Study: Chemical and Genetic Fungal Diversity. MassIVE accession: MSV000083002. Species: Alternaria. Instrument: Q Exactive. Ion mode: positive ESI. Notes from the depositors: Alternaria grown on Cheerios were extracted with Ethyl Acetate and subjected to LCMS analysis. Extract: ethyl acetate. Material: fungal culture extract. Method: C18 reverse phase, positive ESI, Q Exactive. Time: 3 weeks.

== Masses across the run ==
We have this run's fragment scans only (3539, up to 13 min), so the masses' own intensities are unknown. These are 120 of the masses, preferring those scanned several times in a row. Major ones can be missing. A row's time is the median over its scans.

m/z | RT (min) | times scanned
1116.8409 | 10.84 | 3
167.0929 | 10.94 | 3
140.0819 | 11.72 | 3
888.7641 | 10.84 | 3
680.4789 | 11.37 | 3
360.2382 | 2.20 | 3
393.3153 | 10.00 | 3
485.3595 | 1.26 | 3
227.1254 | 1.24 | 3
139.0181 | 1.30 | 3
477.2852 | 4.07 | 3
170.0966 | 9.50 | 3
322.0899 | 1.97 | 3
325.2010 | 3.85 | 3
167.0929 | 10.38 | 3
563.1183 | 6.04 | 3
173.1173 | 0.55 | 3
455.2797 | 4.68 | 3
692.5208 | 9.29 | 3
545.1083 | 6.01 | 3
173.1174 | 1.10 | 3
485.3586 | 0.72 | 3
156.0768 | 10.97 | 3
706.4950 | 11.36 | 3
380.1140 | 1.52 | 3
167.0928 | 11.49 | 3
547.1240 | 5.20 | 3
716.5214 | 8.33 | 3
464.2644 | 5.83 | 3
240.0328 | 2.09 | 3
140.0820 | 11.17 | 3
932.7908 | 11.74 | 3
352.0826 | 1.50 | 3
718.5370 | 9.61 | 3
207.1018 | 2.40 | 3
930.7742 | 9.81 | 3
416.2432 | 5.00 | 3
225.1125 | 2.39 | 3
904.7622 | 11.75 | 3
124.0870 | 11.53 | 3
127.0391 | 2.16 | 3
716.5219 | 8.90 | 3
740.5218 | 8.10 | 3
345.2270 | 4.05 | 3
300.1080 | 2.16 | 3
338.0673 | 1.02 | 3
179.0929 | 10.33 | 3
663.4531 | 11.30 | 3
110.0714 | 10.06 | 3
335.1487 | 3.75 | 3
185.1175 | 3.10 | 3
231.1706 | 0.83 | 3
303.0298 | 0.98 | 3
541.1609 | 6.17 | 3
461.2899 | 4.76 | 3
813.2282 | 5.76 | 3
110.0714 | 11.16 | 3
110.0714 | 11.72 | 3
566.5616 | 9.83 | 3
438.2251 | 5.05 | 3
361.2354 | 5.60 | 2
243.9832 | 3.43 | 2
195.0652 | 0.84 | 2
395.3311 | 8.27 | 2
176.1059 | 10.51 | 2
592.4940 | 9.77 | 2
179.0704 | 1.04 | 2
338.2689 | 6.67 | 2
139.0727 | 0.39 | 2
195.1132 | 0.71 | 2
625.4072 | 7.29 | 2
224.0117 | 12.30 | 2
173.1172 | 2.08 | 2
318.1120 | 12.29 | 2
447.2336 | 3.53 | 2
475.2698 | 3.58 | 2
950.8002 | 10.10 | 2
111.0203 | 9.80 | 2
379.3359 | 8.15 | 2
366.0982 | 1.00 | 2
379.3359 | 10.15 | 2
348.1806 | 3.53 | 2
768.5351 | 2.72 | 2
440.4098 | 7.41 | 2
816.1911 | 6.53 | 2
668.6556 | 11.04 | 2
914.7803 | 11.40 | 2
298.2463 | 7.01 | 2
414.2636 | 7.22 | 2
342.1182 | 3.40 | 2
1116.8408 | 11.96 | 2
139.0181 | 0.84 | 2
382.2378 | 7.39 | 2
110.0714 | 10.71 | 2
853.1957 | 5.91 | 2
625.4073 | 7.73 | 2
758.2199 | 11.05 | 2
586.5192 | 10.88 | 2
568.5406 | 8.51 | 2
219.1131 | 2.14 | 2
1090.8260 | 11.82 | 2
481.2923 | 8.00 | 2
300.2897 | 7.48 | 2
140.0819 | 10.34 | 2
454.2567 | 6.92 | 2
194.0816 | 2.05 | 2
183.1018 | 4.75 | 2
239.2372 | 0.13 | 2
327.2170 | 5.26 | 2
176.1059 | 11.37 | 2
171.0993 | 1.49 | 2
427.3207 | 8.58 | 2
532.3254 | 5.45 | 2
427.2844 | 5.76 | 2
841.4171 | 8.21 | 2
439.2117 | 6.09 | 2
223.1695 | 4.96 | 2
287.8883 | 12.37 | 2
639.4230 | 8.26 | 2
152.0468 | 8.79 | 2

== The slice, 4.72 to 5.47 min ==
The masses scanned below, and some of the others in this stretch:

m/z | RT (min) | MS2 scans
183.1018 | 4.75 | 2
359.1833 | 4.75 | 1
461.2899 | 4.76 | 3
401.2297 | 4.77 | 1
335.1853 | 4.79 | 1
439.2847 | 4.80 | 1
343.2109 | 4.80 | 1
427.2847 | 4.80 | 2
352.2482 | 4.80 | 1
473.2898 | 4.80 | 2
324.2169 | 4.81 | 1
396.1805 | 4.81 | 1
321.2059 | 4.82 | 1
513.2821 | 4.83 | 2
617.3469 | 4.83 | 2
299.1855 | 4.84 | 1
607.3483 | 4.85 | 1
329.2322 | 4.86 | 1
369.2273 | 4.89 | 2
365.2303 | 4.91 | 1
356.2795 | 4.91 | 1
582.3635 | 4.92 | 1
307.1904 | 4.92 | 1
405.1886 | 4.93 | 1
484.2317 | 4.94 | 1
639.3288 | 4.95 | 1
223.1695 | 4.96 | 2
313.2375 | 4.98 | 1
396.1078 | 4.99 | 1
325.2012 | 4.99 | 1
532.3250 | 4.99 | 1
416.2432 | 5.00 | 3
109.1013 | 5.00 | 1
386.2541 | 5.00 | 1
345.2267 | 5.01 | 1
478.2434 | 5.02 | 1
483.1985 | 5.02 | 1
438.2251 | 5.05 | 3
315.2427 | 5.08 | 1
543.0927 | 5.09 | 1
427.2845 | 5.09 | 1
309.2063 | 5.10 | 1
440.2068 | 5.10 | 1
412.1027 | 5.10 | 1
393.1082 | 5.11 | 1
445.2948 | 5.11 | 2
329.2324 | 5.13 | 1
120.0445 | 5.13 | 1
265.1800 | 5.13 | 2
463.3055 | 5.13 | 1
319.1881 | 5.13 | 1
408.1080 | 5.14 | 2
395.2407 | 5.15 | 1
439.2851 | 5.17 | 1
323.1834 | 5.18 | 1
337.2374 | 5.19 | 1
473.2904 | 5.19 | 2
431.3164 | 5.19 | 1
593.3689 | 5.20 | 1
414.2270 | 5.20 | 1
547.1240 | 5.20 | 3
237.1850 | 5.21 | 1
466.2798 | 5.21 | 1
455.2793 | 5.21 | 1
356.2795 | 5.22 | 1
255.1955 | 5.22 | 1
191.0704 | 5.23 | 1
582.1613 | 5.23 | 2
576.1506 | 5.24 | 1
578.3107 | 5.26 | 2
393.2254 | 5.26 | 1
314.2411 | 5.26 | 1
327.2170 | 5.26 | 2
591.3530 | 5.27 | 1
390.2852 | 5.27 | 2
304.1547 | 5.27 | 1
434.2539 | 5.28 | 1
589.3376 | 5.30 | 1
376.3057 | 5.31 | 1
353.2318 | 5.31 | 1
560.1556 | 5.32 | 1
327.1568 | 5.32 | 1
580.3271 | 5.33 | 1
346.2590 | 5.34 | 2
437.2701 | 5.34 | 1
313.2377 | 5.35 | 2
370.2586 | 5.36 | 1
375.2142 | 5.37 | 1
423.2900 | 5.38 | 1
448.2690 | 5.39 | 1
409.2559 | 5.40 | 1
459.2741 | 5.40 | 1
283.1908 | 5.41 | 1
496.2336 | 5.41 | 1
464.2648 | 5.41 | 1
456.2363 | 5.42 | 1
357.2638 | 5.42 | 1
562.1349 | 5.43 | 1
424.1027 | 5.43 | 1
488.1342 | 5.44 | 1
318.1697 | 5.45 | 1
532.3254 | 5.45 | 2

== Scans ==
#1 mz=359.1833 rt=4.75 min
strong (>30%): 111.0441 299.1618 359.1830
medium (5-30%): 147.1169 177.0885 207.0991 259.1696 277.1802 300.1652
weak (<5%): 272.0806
Likely formula C19H28O5 ([M+Na]+, ion C19H28NaO5+). (p = 0.95).
Structure candidates for C19H28O5 [M+Na]+, most likely first:
  C=C(C)C1CCC(C)C(=O)C1C(CCC=CC(=O)OC)OC(C)=O 0.18
  none of these 0.82

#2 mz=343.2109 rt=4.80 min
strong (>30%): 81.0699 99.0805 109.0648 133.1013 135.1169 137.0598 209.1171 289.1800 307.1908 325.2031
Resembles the [M+H-H2O]+ spectrum of FA 18:2;O3 (m/z 311.2217); the precursor differs by +O2. That gives C18H31O6+. The scaffold is a hypothesis.

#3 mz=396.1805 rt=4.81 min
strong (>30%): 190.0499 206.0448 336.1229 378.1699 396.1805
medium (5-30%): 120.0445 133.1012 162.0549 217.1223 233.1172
Likely formula C23H25NO5 ([M+H]+, ion C23H26NO5+). (p = 0.78)

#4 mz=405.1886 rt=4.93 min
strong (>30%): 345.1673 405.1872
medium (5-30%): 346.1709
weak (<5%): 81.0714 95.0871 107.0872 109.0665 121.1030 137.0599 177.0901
Likely formula C20H30O7 ([M+Na]+, ion C20H30NaO7+). (p = 0.95).
Structure candidates for C20H30O7 [M+Na]+, most likely first:
  CC(=O)OCC1(C)C(OC(C)=O)CCC2(C)C(CCC(=O)O)C(=O)CCC12 0.05
  COC1C=C(C)CC(O)C2(O)C(CC2(C)COC(C)=O)C(COC(C)=O)=C1 0.04
  CC(=O)OCC12CCC(C)=CC1OC1C(O)C(OC(C)=O)C2(C)C1(C)CO 0.04
  none of these 0.87

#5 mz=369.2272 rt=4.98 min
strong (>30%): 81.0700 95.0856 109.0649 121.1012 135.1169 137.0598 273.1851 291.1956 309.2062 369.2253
Ion formula C20H33O6+; adduct and structure open. (p = 0.99)

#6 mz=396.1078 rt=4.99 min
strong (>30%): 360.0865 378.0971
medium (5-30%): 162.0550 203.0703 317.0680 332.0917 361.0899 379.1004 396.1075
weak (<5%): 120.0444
Likely formula C21H17NO7 ([M+H]+, ion C21H18NO7+). (p = 0.92)

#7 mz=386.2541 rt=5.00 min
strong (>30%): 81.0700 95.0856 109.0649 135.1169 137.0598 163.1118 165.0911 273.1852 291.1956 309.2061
Assigned ions: 309.2061 C18H29O4+, 137.0598 C8H9O2+. Likely formula C20H32O6 ([M+NH4]+, ion C20H36NO6+). (p = 0.97)

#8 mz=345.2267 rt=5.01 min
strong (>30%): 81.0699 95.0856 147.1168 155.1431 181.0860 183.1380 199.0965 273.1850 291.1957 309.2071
Assigned ions: 309.2071 C18H29O4+, 291.1957 C18H27O3+, 273.1850 C18H25O2+, 183.1380 C11H19O2+, 155.1431 C10H19O+, 81.0699 C6H9+. Ion formula probably C18H33O6+. (p = 0.61)

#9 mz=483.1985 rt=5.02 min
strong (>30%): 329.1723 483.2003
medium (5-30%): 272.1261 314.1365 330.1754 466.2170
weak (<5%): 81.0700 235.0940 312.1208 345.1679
Peaks explained: 345.1679 C18H26NaO5+, 329.1723 C18H26NaO4+, 81.0700 C6H9+. Likely formula C25H32O8 ([M+Na]+, ion C25H32NaO8+). (p = 0.96)

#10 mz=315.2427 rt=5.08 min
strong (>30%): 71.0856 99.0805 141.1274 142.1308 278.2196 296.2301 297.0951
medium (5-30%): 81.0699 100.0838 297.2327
Fragments with one fitting formula: 141.1274 C9H17O+, 99.0805 C6H11O+, 81.0699 C6H9+, 71.0856 C5H11+. No formula scored well. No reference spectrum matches.

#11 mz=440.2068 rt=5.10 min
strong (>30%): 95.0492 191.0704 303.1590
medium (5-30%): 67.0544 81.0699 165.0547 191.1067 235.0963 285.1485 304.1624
Assigned ions: 303.1590 C18H23O4+, 235.0963 C13H15O4+, 191.1067 C12H15O2+, 191.0704 C11H11O3+, 165.0547 C9H9O3+, 95.0492 C6H7O+. Ion formula probably C25H30NO6+. (p = 0.61)

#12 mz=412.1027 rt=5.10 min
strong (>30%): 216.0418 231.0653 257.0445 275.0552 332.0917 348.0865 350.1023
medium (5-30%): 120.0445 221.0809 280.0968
Ion formula C21H18NO8+; adduct and structure open. (p = 0.93)

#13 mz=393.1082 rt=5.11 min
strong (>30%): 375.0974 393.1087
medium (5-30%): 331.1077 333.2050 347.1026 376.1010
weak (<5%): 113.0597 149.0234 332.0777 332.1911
Ion formula C21H17N2O6+; adduct and structure open. (p = 0.96)

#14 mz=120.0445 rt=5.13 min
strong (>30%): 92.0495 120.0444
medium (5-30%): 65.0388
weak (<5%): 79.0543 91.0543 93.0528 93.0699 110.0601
Precursor loses CO to 92.0495. Likely 2-Aminobenzoic acid, Nc1ccccc1C(=O)O or a close isomer (C7H7NO2, [M+H-H2O]+). (p = 0.73).
Structure candidates for C7H7NO2 [M+H-H2O]+, most likely first:
  2-Aminobenzoic acid, Nc1ccccc1C(=O)O 0.46
  none of these 0.54

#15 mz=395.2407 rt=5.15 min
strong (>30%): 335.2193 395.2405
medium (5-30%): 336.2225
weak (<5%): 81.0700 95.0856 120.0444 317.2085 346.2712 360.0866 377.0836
Likely formula C20H36O6 ([M+Na]+, ion C20H36NaO6+). (p = 0.94)

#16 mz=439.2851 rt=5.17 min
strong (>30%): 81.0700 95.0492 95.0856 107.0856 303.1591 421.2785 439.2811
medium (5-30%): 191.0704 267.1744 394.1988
Fragments with one fitting formula: 107.0856 C8H11+, 95.0856 C7H11+, 95.0492 C6H7O+, 81.0700 C6H9+. No formula scored well. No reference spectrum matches.

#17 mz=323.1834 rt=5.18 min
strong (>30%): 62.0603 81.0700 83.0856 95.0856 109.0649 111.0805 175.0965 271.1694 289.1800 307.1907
Ion formula probably C16H28NaO5+. This ion alone may not settle the call. (p = 0.89)

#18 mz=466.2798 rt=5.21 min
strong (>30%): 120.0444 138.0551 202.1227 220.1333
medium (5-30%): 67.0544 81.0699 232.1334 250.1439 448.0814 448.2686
Ion formula C25H40NO7+; adduct and structure open. (p = 0.97)

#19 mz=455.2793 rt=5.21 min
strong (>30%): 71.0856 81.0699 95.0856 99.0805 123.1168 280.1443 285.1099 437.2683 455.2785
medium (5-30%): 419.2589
Precursor loses H2O to 437.2683, 2 H2O to 419.2589. Fragments: 437.2683 C28H37O4+, 81.0699 C6H9+, 71.0856 C5H11+. Ion formula C28H39O5+; adduct and structure open. (p = 0.99)

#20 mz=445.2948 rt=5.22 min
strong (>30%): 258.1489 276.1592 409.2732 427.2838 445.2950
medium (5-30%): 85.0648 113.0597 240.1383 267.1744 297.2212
Precursor loses H2O to 427.2838, 2 H2O to 409.2732. Ion formula probably C27H41O5+. (p = 0.83).
Structure candidates for C27H40O5 [M+H]+, most likely first:
  Diosbulbisin b, CC1C2(CCC(C)(O)CO2)OC2CC3C4CCC5=CC(=O)CCC5(C)C4CCC3(C)C21O 0.15
  CC1CCC2(OC1)OC1CC3C4CCC5CC(O)CCC5(C)C4C(=O)C(=O)C3(C)C1C2C 0.06
  Diosbulbisin c, CC1C2(CCC(C)(CO)O2)OC2CC3C4CCC5=CC(=O)CCC5(C)C4CCC3(C)C21O 0.05
  none of these 0.74

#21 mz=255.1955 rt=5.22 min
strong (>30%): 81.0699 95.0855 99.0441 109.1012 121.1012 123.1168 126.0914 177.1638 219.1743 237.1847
Precursor loses H2O to 237.1847, 2 H2O to 219.1743. Fragments with one fitting formula: 123.1168 C9H15+, 109.1012 C8H13+, 99.0441 C5H7O2+, 95.0855 C7H11+, 81.0699 C6H9+. No formula scored well. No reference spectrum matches.

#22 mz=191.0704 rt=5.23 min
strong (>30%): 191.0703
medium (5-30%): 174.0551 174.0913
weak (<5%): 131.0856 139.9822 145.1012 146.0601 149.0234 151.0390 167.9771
Precursor loses C3H6 to 149.0234. Fragment formulas: 151.0390 C8H7O3+, 149.0234 C8H5O3+. Ion formula probably C11H11O3+.

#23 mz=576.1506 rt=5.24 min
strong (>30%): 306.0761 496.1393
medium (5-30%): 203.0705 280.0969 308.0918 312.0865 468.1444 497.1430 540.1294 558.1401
Likely formula C30H25NO11 ([M+H]+, ion C30H26NO11+). (p = 0.99)

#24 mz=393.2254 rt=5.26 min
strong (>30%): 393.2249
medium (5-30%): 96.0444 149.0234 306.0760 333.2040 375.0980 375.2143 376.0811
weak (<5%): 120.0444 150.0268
Precursor loses H2O to 375.2143, C2H4O2 to 333.2040. Likely formula C20H34O6 ([M+Na]+, ion C20H34NaO6+).

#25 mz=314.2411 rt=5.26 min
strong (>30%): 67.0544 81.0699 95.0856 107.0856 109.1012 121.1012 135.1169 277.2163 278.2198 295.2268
Ion formula probably C18H33O4+. The selected precursor is its M+1 isotope peak. (p = 0.55)

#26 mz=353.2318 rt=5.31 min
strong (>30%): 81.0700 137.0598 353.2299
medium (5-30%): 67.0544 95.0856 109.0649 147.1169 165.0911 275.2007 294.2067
Fragments with one fitting formula: 147.1169 C11H15+, 137.0598 C8H9O2+, 109.0649 C7H9O+, 95.0856 C7H11+, 81.0700 C6H9+. No formula scored well. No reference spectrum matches.

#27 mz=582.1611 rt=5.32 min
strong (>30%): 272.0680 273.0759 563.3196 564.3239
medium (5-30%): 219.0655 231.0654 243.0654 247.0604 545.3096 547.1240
Precursor loses H2O + NH3 to 547.1240. Ion formula probably C29H28NO12+. This ion alone may not settle the call. (p = 0.81)

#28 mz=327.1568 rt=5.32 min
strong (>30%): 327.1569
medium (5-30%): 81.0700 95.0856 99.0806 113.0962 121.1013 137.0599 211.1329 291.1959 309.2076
Ion formula probably C18H24NaO4+. (p = 0.59).
Structure candidates for C18H24O4 [M+Na]+, most likely first:
  COc1cc(C(=O)OC2CC3CCC2(C)C3(C)C)ccc1O 0.06
  CCC(C1CCc2cc(OC)ccc2C1=O)C(C)(C)C(=O)O 0.05
  COc1cc(C(=O)OC2CC3CC2(C)CC3(C)C)ccc1O 0.04
  COc1ccc(C(=O)OC2CC3CCC2(C)C3(C)C)cc1O 0.03
  none of these 0.82

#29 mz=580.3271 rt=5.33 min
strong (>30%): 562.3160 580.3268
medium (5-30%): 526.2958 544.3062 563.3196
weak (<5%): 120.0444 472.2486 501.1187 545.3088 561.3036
Ion formula probably C34H46NO7+. (p = 0.70)

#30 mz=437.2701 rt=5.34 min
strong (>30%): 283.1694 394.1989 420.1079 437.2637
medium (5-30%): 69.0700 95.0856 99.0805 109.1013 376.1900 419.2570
Fragments with one fitting formula: 109.1013 C8H13+, 99.0805 C6H11O+, 95.0856 C7H11+, 69.0700 C5H9+. No formula scored well. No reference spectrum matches.

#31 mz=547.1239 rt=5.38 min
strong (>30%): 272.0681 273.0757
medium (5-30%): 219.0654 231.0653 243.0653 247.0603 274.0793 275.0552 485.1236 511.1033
Precursor loses 2 H2O to 511.1033. Likely formula C29H22O11 ([M+H]+, ion C29H23O11+). (p = 0.90)

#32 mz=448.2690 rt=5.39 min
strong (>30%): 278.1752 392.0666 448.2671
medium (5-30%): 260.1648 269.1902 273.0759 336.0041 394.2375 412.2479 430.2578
Precursor loses H2O to 430.2578, 2 H2O to 412.2479, 3 H2O to 394.2375. Ion formula probably C25H38NO6+. This scan alone may not settle the call. (p = 0.85)

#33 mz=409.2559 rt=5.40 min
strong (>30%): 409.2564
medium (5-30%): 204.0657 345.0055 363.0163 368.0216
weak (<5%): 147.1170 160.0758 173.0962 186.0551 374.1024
Ion formula probably C21H38NaO6+. This scan alone may not settle the call.

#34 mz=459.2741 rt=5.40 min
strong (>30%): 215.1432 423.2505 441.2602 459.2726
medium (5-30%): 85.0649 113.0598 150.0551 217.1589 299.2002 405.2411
Ion formula C27H39O6+; adduct and structure open. (p = 0.95)

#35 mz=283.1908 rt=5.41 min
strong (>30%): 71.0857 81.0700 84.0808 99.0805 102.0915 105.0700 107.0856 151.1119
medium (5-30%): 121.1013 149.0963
Fragments with one fitting formula: 107.0856 C8H11+, 105.0700 C8H9+, 99.0805 C6H11O+, 84.0808 C5H10N+, 71.0857 C5H11+. No formula scored well. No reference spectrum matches.

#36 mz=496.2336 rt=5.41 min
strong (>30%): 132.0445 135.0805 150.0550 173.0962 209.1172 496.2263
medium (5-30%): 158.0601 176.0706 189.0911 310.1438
Fragment formulas: 209.1172 C12H17O3+, 173.0962 C12H13O+, 158.0601 C10H8NO+, 150.0550 C8H8NO2+, 135.0805 C9H11O+, 132.0445 C8H6NO+. Ion formula C28H34NO7+; adduct and structure open. (p = 0.99) Likely class: Benzene and substituted derivatives.

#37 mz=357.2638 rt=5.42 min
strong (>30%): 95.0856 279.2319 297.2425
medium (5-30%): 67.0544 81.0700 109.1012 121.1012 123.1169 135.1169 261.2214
Ion formula C20H37O5+; adduct and structure open. (p = 1.00)

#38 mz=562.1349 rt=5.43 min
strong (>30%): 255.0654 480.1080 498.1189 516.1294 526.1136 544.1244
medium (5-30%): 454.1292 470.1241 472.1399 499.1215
Likely formula C29H23NO11 ([M+H]+, ion C29H24NO11+). (p = 0.97)

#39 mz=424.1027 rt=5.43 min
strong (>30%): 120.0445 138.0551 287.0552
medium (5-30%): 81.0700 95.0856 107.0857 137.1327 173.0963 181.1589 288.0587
Fragments with one fitting formula: 138.0551 C7H8NO2+, 137.1327 C10H17+, 107.0857 C8H11+, 95.0856 C7H11+, 81.0700 C6H9+. Tentative formulas, best first: C14H22N3O10S+, score 0.51. The first would be C14H21N3O10S as [M+H]+. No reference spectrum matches.

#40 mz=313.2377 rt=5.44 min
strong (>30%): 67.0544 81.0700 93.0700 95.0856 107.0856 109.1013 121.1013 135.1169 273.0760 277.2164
Precursor loses 2 H2O to 277.2164. Ion formula C18H33O4+; adduct and structure open. (p = 1.00)

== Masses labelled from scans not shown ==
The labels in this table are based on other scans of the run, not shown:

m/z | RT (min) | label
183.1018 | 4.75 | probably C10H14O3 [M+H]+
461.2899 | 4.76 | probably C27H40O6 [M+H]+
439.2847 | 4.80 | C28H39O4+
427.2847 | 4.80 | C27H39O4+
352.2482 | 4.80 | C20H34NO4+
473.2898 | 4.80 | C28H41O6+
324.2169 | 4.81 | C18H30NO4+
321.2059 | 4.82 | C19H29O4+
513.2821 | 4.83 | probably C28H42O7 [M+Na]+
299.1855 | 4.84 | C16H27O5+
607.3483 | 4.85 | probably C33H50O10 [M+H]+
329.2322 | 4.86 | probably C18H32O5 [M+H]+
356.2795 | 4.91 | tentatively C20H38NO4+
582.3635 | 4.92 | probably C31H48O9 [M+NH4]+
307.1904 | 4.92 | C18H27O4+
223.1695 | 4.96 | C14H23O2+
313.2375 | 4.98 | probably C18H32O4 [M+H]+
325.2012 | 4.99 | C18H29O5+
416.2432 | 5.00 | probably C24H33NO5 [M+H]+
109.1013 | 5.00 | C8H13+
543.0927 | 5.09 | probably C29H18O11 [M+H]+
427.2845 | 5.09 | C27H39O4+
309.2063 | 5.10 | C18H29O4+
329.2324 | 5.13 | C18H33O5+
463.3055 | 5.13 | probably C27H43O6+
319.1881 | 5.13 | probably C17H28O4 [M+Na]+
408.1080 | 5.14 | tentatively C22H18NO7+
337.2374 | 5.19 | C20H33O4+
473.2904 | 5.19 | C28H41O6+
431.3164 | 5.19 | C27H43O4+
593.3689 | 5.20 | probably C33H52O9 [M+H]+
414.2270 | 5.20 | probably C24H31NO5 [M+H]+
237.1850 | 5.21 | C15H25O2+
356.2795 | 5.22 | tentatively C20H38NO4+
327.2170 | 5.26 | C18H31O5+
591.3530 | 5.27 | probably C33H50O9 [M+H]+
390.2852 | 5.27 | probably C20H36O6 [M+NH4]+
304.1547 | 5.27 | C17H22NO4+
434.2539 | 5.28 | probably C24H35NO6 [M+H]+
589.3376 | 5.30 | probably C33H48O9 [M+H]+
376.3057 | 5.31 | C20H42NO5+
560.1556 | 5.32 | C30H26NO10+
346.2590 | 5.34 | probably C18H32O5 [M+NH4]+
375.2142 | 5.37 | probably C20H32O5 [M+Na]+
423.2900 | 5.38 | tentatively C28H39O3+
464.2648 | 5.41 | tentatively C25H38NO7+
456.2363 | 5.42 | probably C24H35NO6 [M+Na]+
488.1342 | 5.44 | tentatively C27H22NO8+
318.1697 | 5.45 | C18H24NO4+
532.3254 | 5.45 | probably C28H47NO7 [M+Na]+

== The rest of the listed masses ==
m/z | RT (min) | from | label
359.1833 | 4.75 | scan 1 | probably C19H28O5 [M+Na]+
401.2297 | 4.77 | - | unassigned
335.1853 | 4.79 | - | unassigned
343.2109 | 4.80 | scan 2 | C18H31O6+
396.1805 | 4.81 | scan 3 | probably C23H25NO5 [M+H]+
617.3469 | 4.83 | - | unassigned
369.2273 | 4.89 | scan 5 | C20H33O6+
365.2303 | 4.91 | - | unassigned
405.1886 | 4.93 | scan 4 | probably C20H30O7 [M+Na]+
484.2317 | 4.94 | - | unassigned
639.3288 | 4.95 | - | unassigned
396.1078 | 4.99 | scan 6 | probably C21H17NO7 [M+H]+
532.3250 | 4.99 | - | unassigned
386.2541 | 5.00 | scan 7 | probably C20H32O6 [M+NH4]+
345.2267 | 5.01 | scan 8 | tentatively C18H33O6+
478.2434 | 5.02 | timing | probably [M+NH4]+ of the molecule that gives 483.1985 (C25H32O8)
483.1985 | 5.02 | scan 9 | probably C25H32O8 [M+Na]+
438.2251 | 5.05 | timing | probably [M+Na]+ of the molecule that gives 416.2432 (C24H33NO5)
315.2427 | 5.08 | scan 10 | unassigned
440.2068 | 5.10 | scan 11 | tentatively C25H30NO6+
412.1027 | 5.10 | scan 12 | C21H18NO8+
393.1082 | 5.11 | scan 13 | C21H17N2O6+
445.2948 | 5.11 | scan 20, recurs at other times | tentatively C27H41O5+ (perhaps background, or a peak's tail)
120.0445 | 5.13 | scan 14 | likely 2-Aminobenzoic acid or an isomer, C7H7NO2 [M+H-H2O]+
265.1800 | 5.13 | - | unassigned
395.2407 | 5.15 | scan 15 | probably C20H36O6 [M+Na]+
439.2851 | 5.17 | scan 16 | unassigned
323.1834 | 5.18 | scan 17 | tentatively C16H28NaO5+
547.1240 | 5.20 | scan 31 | probably C29H22O11 [M+H]+
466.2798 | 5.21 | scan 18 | C25H40NO7+
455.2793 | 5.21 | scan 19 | C28H39O5+
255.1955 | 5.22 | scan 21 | unassigned
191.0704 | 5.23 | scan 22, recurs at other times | tentatively C11H11O3+ (perhaps background, or a peak's tail)
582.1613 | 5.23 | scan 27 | tentatively C29H28NO12+
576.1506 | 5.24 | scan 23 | probably C30H25NO11 [M+H]+
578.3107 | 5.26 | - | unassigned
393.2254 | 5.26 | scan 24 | probably C20H34O6 [M+Na]+
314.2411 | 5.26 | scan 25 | perhaps an isotope peak of C18H33O4+
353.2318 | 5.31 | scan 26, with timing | probably [M+H]+ of the molecule that gives 375.2142 (C20H32O5)
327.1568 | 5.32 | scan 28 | tentatively C18H24NaO4+
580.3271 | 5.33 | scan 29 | tentatively C34H46NO7+
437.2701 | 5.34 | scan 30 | unassigned
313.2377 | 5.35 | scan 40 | C18H33O4+
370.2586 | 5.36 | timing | probably [M+NH4]+ of the molecule that gives 375.2142 (C20H32O5)
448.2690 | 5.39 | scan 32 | tentatively C25H38NO6+
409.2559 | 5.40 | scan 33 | tentatively C21H38NaO6+
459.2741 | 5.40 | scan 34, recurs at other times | C27H39O6+ (perhaps background, or a peak's tail)
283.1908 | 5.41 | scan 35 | unassigned
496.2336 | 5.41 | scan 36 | C28H34NO7+
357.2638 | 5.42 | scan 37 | C20H37O5+
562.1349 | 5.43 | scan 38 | probably C29H23NO11 [M+H]+
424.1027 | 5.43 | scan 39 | unassigned

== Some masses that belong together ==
- At 5.00 min, 2 masses probably come from one molecule, C24H33NO5: 416.2432 [M+H]+ and 438.2251 [M+Na]+.
- At 5.02 min, 2 masses probably come from one molecule, C25H32O8: 483.1985 [M+Na]+ and 478.2434 [M+NH4]+.
- At 5.37 min, 3 masses probably come from one molecule, C20H32O5: 375.2142 [M+Na]+, 353.2318 [M+H]+ and 370.2586 [M+NH4]+.